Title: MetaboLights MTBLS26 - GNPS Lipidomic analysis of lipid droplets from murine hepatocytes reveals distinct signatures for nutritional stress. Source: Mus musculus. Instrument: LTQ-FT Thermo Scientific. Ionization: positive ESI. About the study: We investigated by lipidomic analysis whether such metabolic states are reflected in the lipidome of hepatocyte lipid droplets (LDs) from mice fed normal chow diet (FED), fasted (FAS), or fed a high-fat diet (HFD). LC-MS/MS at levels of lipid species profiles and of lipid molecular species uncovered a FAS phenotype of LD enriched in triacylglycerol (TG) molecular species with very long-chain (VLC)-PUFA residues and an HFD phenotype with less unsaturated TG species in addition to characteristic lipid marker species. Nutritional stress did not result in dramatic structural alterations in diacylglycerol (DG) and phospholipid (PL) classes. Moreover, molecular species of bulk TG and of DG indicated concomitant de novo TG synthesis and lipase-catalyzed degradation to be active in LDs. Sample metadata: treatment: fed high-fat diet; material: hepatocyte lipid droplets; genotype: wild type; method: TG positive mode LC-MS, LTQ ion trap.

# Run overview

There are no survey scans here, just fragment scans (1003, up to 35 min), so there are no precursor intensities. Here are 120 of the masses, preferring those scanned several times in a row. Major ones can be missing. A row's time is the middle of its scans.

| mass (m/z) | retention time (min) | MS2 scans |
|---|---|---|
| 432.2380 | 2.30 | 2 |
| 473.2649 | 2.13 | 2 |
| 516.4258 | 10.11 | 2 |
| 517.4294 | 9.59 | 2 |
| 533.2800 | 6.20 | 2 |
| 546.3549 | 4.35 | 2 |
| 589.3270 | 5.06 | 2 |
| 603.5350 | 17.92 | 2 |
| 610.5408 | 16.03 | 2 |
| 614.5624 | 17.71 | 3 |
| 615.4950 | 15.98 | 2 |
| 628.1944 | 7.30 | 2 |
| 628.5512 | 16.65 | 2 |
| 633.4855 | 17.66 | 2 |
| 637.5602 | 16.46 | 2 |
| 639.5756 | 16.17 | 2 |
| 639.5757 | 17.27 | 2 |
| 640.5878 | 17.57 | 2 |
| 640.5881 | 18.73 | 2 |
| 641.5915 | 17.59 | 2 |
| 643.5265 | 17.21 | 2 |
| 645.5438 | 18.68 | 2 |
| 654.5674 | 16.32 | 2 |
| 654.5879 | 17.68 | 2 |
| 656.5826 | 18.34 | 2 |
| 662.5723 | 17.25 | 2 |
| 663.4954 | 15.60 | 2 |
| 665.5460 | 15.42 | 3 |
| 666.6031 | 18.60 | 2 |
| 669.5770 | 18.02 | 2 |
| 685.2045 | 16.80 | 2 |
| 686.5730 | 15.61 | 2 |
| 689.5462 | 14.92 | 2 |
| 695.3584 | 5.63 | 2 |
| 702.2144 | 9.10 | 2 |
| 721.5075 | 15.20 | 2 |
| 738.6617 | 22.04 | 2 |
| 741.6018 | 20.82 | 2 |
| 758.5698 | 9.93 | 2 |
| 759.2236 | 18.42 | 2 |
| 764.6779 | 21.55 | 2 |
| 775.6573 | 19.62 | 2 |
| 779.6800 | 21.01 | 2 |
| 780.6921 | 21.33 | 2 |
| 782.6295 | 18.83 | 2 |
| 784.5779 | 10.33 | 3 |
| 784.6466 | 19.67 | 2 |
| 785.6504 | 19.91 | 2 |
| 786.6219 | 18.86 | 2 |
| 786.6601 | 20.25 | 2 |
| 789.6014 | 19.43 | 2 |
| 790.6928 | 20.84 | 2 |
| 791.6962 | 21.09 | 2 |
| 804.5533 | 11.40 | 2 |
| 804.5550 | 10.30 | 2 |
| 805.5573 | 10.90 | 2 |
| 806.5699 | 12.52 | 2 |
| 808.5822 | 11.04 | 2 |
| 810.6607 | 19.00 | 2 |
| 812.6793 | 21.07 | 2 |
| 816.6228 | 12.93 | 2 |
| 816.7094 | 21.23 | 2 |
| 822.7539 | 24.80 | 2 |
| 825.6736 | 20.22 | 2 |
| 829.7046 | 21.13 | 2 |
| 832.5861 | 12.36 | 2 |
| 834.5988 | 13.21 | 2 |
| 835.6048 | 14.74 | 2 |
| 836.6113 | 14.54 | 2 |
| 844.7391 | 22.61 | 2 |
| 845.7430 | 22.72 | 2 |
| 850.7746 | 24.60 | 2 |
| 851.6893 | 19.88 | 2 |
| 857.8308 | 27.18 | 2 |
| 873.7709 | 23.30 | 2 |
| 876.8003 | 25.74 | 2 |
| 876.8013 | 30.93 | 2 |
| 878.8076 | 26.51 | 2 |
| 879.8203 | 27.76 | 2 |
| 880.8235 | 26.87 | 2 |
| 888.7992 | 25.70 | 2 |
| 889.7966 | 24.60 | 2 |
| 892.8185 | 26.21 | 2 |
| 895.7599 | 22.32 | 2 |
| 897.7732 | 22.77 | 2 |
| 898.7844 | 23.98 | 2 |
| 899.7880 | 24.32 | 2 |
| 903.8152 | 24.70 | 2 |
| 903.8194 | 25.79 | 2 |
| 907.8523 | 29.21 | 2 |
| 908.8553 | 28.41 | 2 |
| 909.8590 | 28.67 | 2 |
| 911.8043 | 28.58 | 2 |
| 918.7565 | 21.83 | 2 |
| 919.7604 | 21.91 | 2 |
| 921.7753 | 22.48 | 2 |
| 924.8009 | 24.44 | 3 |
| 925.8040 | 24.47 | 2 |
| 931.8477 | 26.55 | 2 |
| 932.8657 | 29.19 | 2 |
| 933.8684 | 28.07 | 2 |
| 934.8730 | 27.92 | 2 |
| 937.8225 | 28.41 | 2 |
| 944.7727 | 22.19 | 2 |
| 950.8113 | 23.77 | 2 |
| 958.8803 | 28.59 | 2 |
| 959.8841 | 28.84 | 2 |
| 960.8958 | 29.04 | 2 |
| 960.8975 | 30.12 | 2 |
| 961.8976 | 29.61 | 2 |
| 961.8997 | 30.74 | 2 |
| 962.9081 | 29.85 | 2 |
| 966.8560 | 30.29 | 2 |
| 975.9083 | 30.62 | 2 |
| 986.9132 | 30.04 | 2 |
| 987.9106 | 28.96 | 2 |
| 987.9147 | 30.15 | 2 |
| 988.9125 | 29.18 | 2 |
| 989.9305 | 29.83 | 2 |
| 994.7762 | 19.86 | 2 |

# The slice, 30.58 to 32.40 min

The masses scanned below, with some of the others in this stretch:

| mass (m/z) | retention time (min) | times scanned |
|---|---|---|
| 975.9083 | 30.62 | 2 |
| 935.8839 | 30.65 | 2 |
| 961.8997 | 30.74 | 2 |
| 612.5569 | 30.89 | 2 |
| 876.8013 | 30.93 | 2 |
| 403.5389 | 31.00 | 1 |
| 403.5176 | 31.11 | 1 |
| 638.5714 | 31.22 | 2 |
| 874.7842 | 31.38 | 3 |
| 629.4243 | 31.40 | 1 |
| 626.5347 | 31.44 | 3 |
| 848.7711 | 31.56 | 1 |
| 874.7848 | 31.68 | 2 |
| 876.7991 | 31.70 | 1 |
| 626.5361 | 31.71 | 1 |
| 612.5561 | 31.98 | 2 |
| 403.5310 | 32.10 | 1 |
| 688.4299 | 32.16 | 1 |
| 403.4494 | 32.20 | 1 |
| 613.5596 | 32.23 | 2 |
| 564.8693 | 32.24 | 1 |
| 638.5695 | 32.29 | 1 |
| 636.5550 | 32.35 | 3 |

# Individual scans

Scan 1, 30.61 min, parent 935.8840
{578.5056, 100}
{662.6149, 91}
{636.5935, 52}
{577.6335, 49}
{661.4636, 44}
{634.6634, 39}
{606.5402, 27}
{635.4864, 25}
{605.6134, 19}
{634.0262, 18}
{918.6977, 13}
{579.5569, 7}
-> Tentative composition C59H116NO6+. What was isolated is the M+1 isotope of that ion. (p = 0.65)

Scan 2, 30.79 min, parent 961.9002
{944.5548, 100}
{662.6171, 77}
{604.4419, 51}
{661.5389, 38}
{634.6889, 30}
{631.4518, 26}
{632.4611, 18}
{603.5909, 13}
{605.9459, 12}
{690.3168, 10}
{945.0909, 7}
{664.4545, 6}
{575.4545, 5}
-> Tentative composition C61H118NO6+. What was isolated is the M+1 isotope of that ion.

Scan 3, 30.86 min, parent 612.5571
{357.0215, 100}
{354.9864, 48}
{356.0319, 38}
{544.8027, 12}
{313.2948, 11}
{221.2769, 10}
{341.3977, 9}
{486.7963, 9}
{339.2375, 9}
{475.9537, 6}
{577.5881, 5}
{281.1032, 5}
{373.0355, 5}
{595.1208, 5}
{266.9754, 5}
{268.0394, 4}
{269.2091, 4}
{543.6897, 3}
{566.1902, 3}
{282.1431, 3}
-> Tentative composition C37H74NO5+. A better scan would help confirm this. Some main peaks are unassigned, so the spectrum may be mixed.

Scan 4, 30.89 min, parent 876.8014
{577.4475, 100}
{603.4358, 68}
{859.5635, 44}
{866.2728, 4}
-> Tentative composition C55H106NO6+. Some main peaks are unassigned, so the spectrum may be mixed.

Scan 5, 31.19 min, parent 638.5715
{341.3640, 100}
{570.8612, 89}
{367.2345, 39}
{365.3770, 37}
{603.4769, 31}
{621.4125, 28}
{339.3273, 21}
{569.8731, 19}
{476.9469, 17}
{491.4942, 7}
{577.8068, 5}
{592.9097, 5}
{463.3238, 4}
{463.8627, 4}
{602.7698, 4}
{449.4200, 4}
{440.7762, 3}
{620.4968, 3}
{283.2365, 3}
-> Tentative composition C39H76NO5+. A better scan would help confirm this. Some main peaks are unassigned, so the spectrum may be mixed.

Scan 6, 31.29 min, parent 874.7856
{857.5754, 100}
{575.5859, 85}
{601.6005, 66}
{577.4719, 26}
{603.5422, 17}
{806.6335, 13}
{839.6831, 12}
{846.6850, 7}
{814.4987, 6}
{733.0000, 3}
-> Tentative composition C55H104NO6+.

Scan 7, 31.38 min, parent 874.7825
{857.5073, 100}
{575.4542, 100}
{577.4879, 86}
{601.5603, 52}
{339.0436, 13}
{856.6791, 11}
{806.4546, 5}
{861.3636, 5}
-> Tentative composition C55H104NO6+. A better scan would help confirm this. (p = 0.74).
Peak assignments:
- 601.5603: C40H73O3+
- 577.4879: C36H65O5+

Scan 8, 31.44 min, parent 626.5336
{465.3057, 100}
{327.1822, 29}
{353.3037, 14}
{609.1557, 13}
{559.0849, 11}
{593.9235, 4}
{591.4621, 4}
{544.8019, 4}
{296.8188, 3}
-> Tentative composition C37H72NO6+. A better scan would help confirm this. Some main peaks are unassigned, so the spectrum may be mixed.

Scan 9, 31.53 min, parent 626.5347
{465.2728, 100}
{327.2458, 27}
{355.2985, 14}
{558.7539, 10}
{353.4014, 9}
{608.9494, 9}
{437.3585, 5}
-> Tentative composition C37H72NO6+. A better scan would help confirm this. Some main peaks are unassigned, so the spectrum may be mixed.

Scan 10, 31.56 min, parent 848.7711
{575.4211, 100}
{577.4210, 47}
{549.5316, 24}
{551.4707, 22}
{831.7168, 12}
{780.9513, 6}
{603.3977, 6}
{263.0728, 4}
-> Tentative composition C53H102NO6+. A better scan would help confirm this. Some main peaks are unassigned, so the spectrum may be mixed.

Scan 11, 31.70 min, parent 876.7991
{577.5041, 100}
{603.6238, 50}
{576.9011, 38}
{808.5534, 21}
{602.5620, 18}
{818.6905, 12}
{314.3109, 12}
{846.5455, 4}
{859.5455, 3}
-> Tentative composition C55H106NO6+. A better scan would help confirm this.

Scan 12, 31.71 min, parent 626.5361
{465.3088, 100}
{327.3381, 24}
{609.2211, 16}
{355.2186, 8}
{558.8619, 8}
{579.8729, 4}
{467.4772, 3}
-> Tentative composition C37H72NO6+. A better scan would help confirm this. Some main peaks are unassigned, so the spectrum may be mixed.

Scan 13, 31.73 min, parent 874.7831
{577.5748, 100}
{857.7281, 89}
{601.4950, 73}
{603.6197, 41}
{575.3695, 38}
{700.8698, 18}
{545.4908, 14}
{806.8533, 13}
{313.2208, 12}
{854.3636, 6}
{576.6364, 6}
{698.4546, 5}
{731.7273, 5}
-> Tentative composition C55H104NO6+. A better scan would help confirm this. Some main peaks are unassigned, so the spectrum may be mixed.

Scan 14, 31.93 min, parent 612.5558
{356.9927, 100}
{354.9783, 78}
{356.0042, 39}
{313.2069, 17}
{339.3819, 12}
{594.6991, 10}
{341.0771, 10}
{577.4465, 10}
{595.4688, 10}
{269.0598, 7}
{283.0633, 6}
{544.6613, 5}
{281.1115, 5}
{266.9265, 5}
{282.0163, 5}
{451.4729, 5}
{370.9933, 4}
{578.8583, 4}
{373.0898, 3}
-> Tentative composition C37H74NO5+. A better scan would help confirm this. Some main peaks are unassigned, so the spectrum may be mixed.

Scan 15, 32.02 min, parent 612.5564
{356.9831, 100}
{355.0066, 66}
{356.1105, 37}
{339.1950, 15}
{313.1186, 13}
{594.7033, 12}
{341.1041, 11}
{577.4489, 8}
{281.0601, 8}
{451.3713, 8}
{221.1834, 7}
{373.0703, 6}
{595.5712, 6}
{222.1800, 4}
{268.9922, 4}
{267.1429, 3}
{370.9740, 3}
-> Tentative composition C37H74NO5+. A better scan would help confirm this. Some main peaks are unassigned, so the spectrum may be mixed.

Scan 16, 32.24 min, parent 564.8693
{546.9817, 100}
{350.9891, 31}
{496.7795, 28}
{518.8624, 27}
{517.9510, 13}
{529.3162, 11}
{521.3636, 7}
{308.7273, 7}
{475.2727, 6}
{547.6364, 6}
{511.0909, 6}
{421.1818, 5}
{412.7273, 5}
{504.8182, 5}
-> Likely inorganic or metal-containing ion. (p = 0.65)

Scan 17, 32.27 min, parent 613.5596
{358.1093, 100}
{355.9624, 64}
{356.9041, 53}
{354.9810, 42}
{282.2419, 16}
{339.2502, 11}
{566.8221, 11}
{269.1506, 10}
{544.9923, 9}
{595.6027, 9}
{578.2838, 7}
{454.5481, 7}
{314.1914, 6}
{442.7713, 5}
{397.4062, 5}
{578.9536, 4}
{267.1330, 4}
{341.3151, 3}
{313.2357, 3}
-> Tentative composition C37H74NO5+. What was isolated is the M+1 isotope of that ion.

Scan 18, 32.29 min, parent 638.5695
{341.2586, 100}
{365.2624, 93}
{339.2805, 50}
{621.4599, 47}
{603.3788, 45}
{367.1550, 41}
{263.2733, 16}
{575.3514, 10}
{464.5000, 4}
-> Tentative composition C39H76NO5+. A better scan would help confirm this. Some main peaks are unassigned, so the spectrum may be mixed.

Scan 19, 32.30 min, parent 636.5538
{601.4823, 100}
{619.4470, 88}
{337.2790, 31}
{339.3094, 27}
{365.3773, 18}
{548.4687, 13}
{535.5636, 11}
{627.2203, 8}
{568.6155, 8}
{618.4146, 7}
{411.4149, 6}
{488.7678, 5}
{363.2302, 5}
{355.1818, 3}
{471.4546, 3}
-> Tentative composition C39H74NO5+. A better scan would help confirm this. Some main peaks are unassigned, so the spectrum may be mixed.

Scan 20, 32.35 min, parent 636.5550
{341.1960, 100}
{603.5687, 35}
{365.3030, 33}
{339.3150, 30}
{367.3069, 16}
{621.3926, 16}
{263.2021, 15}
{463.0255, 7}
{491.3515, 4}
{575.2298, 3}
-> Tentative composition C39H74NO5+.

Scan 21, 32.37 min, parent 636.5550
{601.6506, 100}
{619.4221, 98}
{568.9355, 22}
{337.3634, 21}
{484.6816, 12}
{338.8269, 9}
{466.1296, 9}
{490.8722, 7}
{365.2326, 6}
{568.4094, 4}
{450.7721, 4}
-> Tentative composition C39H74NO5+. A better scan would help confirm this. Some main peaks are unassigned, so the spectrum may be mixed.

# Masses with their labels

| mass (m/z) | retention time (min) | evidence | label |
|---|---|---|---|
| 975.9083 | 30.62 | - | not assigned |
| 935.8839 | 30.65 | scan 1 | perhaps an isotope peak of C59H116NO6+ |
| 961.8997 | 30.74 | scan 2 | perhaps an isotope peak of C61H118NO6+ |
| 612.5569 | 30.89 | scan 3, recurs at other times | tentatively C37H74NO5+ (the spectrum may be mixed) (perhaps background, or a peak's tail) |
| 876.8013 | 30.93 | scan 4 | tentatively C55H106NO6+ (the spectrum may be mixed) |
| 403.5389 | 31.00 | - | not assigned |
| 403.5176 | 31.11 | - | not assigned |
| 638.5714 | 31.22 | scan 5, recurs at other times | tentatively C39H76NO5+ (the spectrum may be mixed) (perhaps background, or a peak's tail) |
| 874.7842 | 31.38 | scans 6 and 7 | tentatively C55H104NO6+ |
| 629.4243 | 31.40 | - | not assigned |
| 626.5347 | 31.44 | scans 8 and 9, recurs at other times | tentatively C37H72NO6+ (the spectrum may be mixed) (perhaps background, or a peak's tail) |
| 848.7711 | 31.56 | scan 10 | tentatively C53H102NO6+ (the spectrum may be mixed) |
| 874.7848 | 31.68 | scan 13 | tentatively C55H104NO6+ (the spectrum may be mixed) |
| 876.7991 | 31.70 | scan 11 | tentatively C55H106NO6+ |
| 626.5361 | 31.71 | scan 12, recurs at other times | tentatively C37H72NO6+ (the spectrum may be mixed) (perhaps background, or a peak's tail) |
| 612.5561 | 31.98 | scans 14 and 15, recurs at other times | tentatively C37H74NO5+ (the spectrum may be mixed) (perhaps background, or a peak's tail) |
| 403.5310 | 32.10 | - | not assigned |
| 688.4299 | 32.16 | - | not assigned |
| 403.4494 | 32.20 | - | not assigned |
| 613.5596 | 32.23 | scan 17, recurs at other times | perhaps an isotope peak of C37H74NO5+ (perhaps background, or a peak's tail) |
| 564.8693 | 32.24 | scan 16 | probably an inorganic or metal-containing ion |
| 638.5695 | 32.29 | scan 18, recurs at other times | tentatively C39H76NO5+ (the spectrum may be mixed) (perhaps background, or a peak's tail) |
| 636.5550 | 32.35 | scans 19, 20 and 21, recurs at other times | tentatively C39H74NO5+ (the spectrum may be mixed) (perhaps background, or a peak's tail) |